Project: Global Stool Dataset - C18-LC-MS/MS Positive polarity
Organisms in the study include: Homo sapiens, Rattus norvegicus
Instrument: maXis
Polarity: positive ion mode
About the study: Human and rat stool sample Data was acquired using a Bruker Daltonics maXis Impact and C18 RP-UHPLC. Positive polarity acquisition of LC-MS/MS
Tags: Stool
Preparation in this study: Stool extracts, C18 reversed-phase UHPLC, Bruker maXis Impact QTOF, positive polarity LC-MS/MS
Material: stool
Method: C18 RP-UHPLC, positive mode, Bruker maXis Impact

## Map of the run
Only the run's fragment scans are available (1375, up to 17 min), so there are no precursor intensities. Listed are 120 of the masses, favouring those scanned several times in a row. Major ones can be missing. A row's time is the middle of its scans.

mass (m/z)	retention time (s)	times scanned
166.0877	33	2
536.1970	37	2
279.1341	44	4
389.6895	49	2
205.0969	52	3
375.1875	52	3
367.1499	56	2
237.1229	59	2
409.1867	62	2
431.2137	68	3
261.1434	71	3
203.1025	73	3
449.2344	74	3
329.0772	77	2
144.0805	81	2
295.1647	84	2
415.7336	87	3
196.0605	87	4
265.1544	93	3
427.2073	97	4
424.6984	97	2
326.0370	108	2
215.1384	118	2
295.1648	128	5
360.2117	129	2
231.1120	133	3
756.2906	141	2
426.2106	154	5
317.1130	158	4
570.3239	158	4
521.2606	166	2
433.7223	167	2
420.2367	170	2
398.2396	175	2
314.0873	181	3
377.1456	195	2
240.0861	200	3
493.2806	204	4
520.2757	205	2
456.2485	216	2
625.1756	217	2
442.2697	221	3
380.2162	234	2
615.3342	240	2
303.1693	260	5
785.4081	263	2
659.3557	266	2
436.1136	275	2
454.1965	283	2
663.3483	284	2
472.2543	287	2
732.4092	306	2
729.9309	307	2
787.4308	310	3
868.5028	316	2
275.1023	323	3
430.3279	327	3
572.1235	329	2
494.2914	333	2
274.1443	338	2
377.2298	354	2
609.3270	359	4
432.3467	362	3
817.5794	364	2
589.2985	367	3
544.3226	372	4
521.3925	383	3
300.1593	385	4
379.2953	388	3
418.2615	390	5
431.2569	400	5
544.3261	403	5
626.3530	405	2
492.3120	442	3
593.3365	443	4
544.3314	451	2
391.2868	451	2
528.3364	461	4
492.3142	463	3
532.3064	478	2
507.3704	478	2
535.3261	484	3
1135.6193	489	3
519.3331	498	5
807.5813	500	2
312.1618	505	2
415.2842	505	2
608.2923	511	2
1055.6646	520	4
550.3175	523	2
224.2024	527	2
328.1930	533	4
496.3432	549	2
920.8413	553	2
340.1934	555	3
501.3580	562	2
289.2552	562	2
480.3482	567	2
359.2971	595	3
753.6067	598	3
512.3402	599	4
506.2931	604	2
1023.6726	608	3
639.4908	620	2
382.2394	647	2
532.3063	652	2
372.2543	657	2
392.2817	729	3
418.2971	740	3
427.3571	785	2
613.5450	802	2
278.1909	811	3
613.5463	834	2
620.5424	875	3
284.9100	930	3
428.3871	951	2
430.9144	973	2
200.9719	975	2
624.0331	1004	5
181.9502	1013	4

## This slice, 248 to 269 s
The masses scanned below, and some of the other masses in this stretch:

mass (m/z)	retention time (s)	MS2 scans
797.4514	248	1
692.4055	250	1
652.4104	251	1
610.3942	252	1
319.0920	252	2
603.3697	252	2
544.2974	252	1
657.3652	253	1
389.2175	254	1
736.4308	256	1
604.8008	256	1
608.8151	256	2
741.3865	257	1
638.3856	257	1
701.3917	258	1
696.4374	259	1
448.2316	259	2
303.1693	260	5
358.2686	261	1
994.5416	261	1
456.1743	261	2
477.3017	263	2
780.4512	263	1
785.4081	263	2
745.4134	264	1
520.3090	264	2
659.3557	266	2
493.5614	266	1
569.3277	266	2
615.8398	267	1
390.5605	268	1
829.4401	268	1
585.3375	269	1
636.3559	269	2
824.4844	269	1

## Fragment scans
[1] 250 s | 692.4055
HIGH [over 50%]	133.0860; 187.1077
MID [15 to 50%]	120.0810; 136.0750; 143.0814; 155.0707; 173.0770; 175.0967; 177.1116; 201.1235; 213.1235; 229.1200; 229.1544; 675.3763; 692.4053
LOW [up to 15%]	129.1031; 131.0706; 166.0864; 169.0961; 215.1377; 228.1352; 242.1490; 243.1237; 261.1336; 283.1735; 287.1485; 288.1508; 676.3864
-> Ion formula probably C30H62NO16+. This ion alone may not settle the call.
Peak formulas, by exact mass: 692.4053 = C30H62NO16+ (precursor); 675.3763 = C30H59O16+ (loss of NH3); 287.1485 = C14H23O6+; 283.1735 = C12H27O7+; 261.1336 = C12H21O6+; 243.1237 = C12H19O5+; 177.1116 = C8H17O4+; 175.0967 = C8H15O4+; 166.0864 = C9H12NO2+; 155.0707 = C8H11O3+; 133.0860 = C6H13O3+; 131.0706 = C6H11O3+

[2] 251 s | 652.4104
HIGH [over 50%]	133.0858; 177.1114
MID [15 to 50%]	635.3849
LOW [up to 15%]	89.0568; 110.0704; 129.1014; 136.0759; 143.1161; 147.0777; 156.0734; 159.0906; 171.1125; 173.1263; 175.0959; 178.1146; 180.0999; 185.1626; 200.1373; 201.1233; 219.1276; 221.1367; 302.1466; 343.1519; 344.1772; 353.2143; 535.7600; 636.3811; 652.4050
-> [M+NH4]+ of C28H58O15, probably HO-PEG14-OH, OCCOCCOCCOCCOCCOCCOCCOCCOCCOCCOCCOCCOCCOCCO.
Candidates for C28H58O15 [M+NH4]+, with the chance of each: HO-PEG14-OH, OCCOCCOCCOCCOCCOCCOCCOCCOCCOCCOCCOCCOCCOCCO: 0.82; something else: 0.18
Peak formulas, by exact mass: 636.3811 = C27H58NO15+ (loss of CH4); 635.3849 = C28H59O15+ (loss of NH3); 302.1466 = C10H24NO9+; 221.1367 = C10H21O5+ from *CCOCCOCCOCCOCCO; 177.1114 = C8H17O4+ from *CCOCCOCCOCCO; 175.0959 = C8H15O4+; 133.0858 = C6H13O3+ from *CCOCCOCCO

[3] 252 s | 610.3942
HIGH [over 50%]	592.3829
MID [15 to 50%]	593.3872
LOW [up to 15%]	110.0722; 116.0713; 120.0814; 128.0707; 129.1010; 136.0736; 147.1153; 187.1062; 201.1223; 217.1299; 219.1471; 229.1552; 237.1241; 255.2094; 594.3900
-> Ion formula probably C33H56NO9+.
Peak formulas, by exact mass: 592.3829 = C33H54NO8+ (loss of H2O); 128.0707 = C6H10NO2+

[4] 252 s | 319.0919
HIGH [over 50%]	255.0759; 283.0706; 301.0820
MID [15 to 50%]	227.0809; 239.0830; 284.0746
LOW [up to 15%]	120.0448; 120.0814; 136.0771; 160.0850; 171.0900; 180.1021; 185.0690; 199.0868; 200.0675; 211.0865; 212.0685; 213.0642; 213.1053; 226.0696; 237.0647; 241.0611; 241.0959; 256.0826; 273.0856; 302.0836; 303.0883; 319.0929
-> Likely formula C15H14N2O6 ([M+H]+, ion C15H15N2O6+).
Peak formulas, by exact mass: 319.0929 = C15H15N2O6+ (precursor); 301.0820 = C15H13N2O5+ (loss of H2O); 283.0706 = C15H11N2O4+ (loss of 2 H2O); 273.0856 = C14H13N2O4+ (loss of CH2O2); 255.0759 = C14H11N2O3+ (loss of CH2O2 + H2O); 241.0611 = C13H9N2O3+ (loss of C2H6O3); 239.0830 = C14H11N2O2+ (loss of CH4O4); 227.0809 = C13H11N2O2+ (loss of C2H4O4); 226.0696 = C10H12NO5+ (loss of C5H3NO); 211.0865 = C13H11N2O+ (loss of C2H4O5); 199.0868 = C12H11N2O+ (loss of C3H4O5); 120.0448 = C7H6NO+ (loss of C8H9NO5)

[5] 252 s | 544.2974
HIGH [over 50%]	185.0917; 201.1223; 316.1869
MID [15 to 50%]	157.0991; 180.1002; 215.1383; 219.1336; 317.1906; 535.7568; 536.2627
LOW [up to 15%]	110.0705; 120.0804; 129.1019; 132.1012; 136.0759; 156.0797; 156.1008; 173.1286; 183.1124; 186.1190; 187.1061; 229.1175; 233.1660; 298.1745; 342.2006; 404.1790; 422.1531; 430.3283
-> Likely formula C24H41N5O9 ([M+H]+, ion C24H42N5O9+). This scan alone may not settle the call.
Peak formulas, by exact mass: 404.1790 = C15H26N5O8+ (loss of C9H16O); 233.1660 = C14H21N2O+; 219.1336 = C9H19N2O4+; 185.0917 = C8H13N2O3+; 183.1124 = C9H15N2O2+; 173.1286 = C8H17N2O2+; 157.0991 = C7H13N2O2+; 156.0797 = C11H10N+; 136.0759 = C8H10NO+; 132.1012 = C6H14NO2+; 129.1019 = C6H13N2O+; 110.0705 = C5H8N3+

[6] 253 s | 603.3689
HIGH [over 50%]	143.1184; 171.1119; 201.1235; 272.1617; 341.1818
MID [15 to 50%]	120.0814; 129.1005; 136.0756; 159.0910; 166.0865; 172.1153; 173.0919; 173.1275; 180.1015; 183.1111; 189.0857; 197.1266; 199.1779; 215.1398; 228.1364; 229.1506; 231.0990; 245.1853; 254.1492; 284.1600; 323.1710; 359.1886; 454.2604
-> Ion formula probably C27H51N6O9+. This scan alone may not settle the call.
Peak formulas, by exact mass: 359.1886 = C10H27N6O8+; 272.1617 = C12H22N3O4+; 245.1853 = C12H25N2O3+; 215.1398 = C10H19N2O3+; 201.1235 = C9H17N2O3+; 197.1266 = C5H17N4O4+; 183.1111 = C4H15N4O4+; 180.1015 = C10H14NO2+; 173.0919 = C7H13N2O3+; 166.0865 = C9H12NO2+; 159.0910 = C10H11N2+; 143.1184 = C7H15N2O+; 136.0756 = C8H10NO+

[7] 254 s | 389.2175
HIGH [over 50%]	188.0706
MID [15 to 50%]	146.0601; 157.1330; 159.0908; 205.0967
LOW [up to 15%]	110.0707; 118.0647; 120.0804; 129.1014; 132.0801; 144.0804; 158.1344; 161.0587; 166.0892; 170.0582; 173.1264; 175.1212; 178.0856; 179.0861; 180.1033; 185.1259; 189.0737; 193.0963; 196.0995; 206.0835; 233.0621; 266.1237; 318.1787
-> Tentatively CC(C)CC(NC(=O)C(C)N)C(=O)NC(Cc1c[nH]c2ccccc12)C(=O)O or a related isomer (C20H28N4O4, [M+H]+).
Candidates for C20H28N4O4 [M+H]+, with the chance of each: CC(C)CC(NC(=O)C(C)N)C(=O)NC(Cc1c[nH]c2ccccc12)C(=O)O: 0.31; CCC(C)C(NC(=O)C(C)N)C(=O)NC(Cc1c[nH]c2ccccc12)C(=O)O: 0.04; something else: 0.65
Peak formulas, by exact mass: 206.0835 = C11H12NO3+ (loss of C9H17N3O); 205.0967 = C11H13N2O2+ (loss of C9H16N2O2); 188.0706 = C11H10NO2+; 180.1033 = C10H14NO2+; 159.0908 = C10H11N2+; 157.1330 = C8H17N2O+; 146.0601 = C9H8NO+; 144.0804 = C10H10N+; 132.0801 = C9H10N+; 118.0647 = C8H8N+

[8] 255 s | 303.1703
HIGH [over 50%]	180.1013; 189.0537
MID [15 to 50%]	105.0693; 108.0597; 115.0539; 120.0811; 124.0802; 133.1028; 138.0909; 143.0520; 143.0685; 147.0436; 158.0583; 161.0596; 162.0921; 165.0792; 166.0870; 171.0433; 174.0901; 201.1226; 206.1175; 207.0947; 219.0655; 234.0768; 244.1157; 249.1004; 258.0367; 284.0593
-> Likely formula C17H22N2O3 ([M+H]+, ion C17H23N2O3+). This scan alone may not settle the call.
Peak formulas, by exact mass: 207.0947 = C14H11N2+; 206.1175 = C12H16NO2+ (loss of C5H7NO); 201.1226 = C9H17N2O3+ (loss of C8H6); 189.0537 = C11H9O3+ (loss of C6H14N2); 180.1013 = C10H14NO2+ (loss of C7H9NO); 174.0901 = C11H12NO+ (loss of C6H11NO2); 171.0433 = C11H7O2+ (loss of C6H16N2O); 166.0870 = C9H12NO2+ (loss of C8H11NO); 162.0921 = C10H12NO+ (loss of C7H11NO2); 161.0596 = C10H9O2+ (loss of C7H14N2O); 147.0436 = C9H7O2+ (loss of C8H16N2O); 138.0909 = C8H12NO+ (loss of C9H11NO2); 133.1028 = C10H13+ (loss of C7H10N2O3); 115.0539 = C9H7+ (loss of C8H16N2O3); 105.0693 = C8H9+ (loss of C9H14N2O3)

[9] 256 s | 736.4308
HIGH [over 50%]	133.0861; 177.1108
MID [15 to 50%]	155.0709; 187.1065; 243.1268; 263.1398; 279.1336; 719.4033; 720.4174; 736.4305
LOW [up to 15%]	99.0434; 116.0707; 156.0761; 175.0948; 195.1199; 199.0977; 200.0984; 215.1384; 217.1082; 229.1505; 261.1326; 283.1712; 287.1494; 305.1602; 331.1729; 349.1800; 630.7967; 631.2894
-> Ion formula probably C32H66NO17+. This scan alone may not settle the call.
Peak formulas, by exact mass: 736.4305 = C32H66NO17+ (precursor); 719.4033 = C32H63O17+ (loss of NH3); 349.1800 = C23H25O3+; 305.1602 = C14H25O7+; 287.1494 = C14H23O6+; 283.1712 = C19H23O2+; 261.1326 = C12H21O6+; 217.1082 = C10H17O5+; 199.0977 = C10H15O4+; 177.1108 = C8H17O4+; 155.0709 = C8H11O3+; 133.0861 = C6H13O3+; 99.0434 = C5H7O2+

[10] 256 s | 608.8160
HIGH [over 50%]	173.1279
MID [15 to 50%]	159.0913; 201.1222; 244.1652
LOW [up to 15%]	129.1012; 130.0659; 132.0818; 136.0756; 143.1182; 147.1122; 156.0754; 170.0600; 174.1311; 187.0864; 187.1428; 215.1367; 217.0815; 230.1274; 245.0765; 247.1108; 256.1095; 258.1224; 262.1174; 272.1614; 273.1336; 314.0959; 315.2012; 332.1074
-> Small ions: 147.1122 C6H15N2O2+, 132.0818 C9H10N+. No confident formula. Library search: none.

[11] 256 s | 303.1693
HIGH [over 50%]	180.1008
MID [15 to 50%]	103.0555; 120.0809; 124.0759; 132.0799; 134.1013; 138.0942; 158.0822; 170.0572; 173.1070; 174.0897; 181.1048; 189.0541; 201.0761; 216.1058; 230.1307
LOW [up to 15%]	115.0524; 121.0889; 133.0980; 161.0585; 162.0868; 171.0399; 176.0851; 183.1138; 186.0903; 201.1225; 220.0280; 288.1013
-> Ion formula probably C17H23N2O3+. This scan alone may not settle the call.
Peak formulas, by exact mass: 201.1225 = C9H17N2O3+ (loss of C8H6); 189.0541 = C11H9O3+ (loss of C6H14N2); 186.0903 = C12H12NO+ (loss of C5H11NO2); 183.1138 = C9H15N2O2+ (loss of C8H8O); 180.1008 = C10H14NO2+ (loss of C7H9NO); 173.1070 = C11H13N2+ (loss of C6H10O3); 161.0585 = C10H9O2+ (loss of C7H14N2O); 158.0822 = C7H12NO3+ (loss of C10H11N); 133.0980 = C5H13N2O2+ (loss of C12H10O); 132.0799 = C9H10N+ (loss of C8H13NO3); 124.0759 = C7H10NO+ (loss of C10H13NO2); 103.0555 = C8H7+

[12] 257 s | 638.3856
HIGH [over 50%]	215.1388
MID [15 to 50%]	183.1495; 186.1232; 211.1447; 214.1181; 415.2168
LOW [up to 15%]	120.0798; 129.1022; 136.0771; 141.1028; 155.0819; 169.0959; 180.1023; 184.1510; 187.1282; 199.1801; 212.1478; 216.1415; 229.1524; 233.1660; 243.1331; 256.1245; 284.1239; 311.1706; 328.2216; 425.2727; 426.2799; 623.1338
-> Likely formula C30H51N7O8 ([M+H]+, ion C30H52N7O8+).
Peak formulas, by exact mass: 233.1660 = C14H21N2O+; 215.1388 = C10H19N2O3+; 214.1181 = C9H16N3O3+; 211.1447 = C11H19N2O2+; 186.1232 = C8H16N3O2+; 183.1495 = C10H19N2O+; 180.1023 = C10H14NO2+; 155.0819 = C7H11N2O2+; 136.0771 = C8H10NO+; 129.1022 = C6H13N2O+

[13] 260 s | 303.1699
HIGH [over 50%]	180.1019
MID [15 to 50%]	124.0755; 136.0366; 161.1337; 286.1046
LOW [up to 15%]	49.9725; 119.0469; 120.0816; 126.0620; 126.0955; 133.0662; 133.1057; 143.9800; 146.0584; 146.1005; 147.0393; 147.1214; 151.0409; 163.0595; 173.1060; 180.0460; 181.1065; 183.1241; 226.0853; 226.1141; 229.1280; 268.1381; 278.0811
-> Ion formula probably C17H23N2O3+. This scan alone may not settle the call.
Peak formulas, by exact mass: 226.0853 = C14H12NO2+; 180.1019 = C10H14NO2+ (loss of C7H9NO); 161.1337 = C12H17+ (loss of C5H6N2O3); 151.0409 = C8H7O3+ (loss of C9H16N2); 133.0662 = C9H9O+ (loss of C8H14N2O2); 124.0755 = C7H10NO+ (loss of C10H13NO2); 119.0469 = C3H7N2O3+ (loss of C14H16)

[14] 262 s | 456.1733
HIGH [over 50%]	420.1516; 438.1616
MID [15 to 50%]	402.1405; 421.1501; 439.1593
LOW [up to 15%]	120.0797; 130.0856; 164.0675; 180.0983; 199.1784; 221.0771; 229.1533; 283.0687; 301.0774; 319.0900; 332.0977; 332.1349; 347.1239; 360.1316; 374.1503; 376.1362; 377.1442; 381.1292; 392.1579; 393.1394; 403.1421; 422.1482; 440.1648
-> Ion formula C23H26N3O7+; adduct and structure open. This scan alone may not settle the call.

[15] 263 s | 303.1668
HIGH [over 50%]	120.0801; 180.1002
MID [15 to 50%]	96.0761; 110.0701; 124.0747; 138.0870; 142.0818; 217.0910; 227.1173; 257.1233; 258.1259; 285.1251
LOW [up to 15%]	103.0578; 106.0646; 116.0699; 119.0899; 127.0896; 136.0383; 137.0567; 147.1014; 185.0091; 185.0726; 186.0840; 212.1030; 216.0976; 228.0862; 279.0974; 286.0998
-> Ion formula probably C15H24N2NaO3+. This scan alone may not settle the call.
Peak formulas, by exact mass: 212.1030 = C12H15NNaO+ (loss of C3H9NO2); 180.1002 = C8H15NNaO2+ (loss of C7H9NO); 147.1014 = C7H15O3+ (loss of C8H9N2Na); 137.0567 = C6H10NaO2+ (loss of C9H14N2O); 116.0699 = C5H10NO2+ (loss of C10H14NNaO)

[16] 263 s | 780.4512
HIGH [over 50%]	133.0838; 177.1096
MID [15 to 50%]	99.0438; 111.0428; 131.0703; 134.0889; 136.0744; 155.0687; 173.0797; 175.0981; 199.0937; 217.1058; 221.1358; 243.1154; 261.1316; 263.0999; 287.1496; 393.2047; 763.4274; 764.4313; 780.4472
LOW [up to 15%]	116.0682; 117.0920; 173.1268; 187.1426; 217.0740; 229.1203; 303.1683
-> Precursor loses NH3 to 763.4274. No confident formula. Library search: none.

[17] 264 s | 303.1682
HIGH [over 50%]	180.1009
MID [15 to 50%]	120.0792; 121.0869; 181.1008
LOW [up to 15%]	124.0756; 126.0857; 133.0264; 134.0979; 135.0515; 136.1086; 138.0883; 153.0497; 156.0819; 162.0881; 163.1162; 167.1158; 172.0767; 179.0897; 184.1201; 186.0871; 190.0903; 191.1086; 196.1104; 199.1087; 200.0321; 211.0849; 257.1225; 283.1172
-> Ion formula probably C17H23N2O3+. This scan alone may not settle the call.
Peak formulas, by exact mass: 199.1087 = C9H15N2O3+ (loss of C8H8); 191.1086 = C12H15O2+ (loss of C5H8N2O); 181.1008 = C14H13+ (loss of C3H10N2O3); 180.1009 = C10H14NO2+ (loss of C7H9NO); 172.0767 = C11H10NO+ (loss of C6H13NO2); 156.0819 = C11H10N+ (loss of C6H13NO3); 134.0979 = C9H12N+ (loss of C8H11NO3); 124.0756 = C7H10NO+ (loss of C10H13NO2); 121.0869 = C5H13O3+ (loss of C12H10N2)

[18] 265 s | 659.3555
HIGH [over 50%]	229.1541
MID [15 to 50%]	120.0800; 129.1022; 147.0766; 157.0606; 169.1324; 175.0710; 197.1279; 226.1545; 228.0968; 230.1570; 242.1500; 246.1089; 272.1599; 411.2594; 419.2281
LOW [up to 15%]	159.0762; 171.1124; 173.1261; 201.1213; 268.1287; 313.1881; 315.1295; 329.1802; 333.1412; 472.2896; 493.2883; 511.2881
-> Formula candidates: C40H48N2NaO5+ 0.10. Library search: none.

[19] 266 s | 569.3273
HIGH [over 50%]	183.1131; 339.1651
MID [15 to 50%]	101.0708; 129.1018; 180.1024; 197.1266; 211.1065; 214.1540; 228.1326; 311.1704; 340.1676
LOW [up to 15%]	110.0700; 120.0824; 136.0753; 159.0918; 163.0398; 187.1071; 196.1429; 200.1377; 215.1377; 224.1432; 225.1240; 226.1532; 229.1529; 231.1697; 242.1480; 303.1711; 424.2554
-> Likely formula C26H44N6O8 ([M+H]+, ion C26H45N6O8+). This scan alone may not settle the call.
Candidates for C26H44N6O8 [M+H]+, with the chance of each: CCC(C)C(NC(=O)C(CCC(N)=O)NC(=O)C(NC(=O)C1CCC(=O)N1)C(C)C)C(=O)NC(C(=O)O)C(C)C (in silico): 0.07; CC(C)CC(NC(=O)C(CCC(N)=O)NC(=O)C(NC(=O)C1CCC(=O)N1)C(C)C)C(=O)NC(C(=O)O)C(C)C (in silico): 0.03; something else: 0.90
Peak formulas, by exact mass: 424.2554 = C20H34N5O5+ (loss of C6H11NO3); 303.1711 = C17H23N2O3+; 225.1240 = C11H17N2O3+; 224.1432 = C16H18N+; 197.1266 = C5H17N4O4+; 183.1131 = C9H15N2O2+; 180.1024 = C10H14NO2+; 163.0398 = C9H7O3+; 159.0918 = C10H11N2+; 136.0753 = C8H10NO+; 129.1018 = C6H13N2O+; 110.0700 = C5H8N3+; 101.0708 = C4H9N2O+

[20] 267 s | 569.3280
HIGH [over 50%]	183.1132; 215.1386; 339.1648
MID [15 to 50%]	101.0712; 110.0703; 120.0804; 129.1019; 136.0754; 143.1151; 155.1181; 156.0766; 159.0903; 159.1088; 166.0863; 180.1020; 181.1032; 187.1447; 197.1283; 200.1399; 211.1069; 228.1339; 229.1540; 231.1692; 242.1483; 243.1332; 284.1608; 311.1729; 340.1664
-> Likely formula C26H44N6O8 ([M+H]+, ion C26H45N6O8+). This scan alone may not settle the call.
Candidates for C26H44N6O8 [M+H]+, with the chance of each: CCC(C)C(NC(=O)C(CCC(N)=O)NC(=O)C(NC(=O)C1CCC(=O)N1)C(C)C)C(=O)NC(C(=O)O)C(C)C (in silico): 0.07; CC(C)CC(NC(=O)C(CCC(N)=O)NC(=O)C(NC(=O)C1CCC(=O)N1)C(C)C)C(=O)NC(C(=O)O)C(C)C (in silico): 0.03; something else: 0.90
Peak formulas, by exact mass: 284.1608 = C13H22N3O4+; 228.1339 = C10H18N3O3+; 215.1386 = C10H19N2O3+; 200.1399 = C9H18N3O2+; 197.1283 = C10H17N2O2+; 187.1447 = C9H19N2O2+; 183.1132 = C9H15N2O2+; 180.1020 = C10H14NO2+; 166.0863 = C9H12NO2+; 156.0766 = C6H10N3O2+; 155.1181 = C8H15N2O+; 136.0754 = C8H10NO+; 129.1019 = C6H13N2O+; 110.0703 = C5H8N3+; 101.0712 = C4H9N2O+

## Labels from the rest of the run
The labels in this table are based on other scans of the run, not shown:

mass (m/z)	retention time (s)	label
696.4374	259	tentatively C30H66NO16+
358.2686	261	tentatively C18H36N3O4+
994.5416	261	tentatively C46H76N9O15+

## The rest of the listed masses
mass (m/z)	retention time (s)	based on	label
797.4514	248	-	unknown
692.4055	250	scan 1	tentatively C30H62NO16+
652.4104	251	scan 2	likely HO-PEG14-OH, C28H58O15 [M+NH4]+, usually a lab contaminant
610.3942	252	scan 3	tentatively C33H56NO9+
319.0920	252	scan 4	probably C15H14N2O6 [M+H]+
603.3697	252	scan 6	tentatively C27H51N6O9+
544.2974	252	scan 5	probably C24H41N5O9 [M+H]+
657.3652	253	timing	probably [M+Na]+ of the molecule that gives 652.4104 (likely HO-PEG14-OH), usually a lab contaminant
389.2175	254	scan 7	tentatively CC(C)CC(NC(=O)C(C)N)C(=O)NC(Cc1c[nH]c2ccccc12)C(=O)O or an isomer, C20H28N4O4 [M+H]+
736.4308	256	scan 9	tentatively C32H66NO17+
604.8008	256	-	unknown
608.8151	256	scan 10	unknown
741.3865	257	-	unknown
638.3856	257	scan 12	probably C30H51N7O8 [M+H]+
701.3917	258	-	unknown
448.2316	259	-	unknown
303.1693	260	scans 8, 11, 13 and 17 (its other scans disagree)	probably C17H22N2O3 [M+H]+
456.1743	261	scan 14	probably C23H26N3O7+
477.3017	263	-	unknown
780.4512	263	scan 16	unknown
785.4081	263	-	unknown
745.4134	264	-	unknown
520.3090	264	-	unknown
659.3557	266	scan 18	unknown
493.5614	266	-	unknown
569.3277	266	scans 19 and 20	probably C26H44N6O8 [M+H]+
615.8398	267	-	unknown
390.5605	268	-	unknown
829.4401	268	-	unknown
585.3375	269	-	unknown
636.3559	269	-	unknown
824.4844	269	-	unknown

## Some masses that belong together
- At 251 s, 2 masses probably come from one molecule, likely HO-PEG14-OH (C28H58O15), usually a lab contaminant: 652.4104 [M+NH4]+ and 657.3652 [M+Na]+.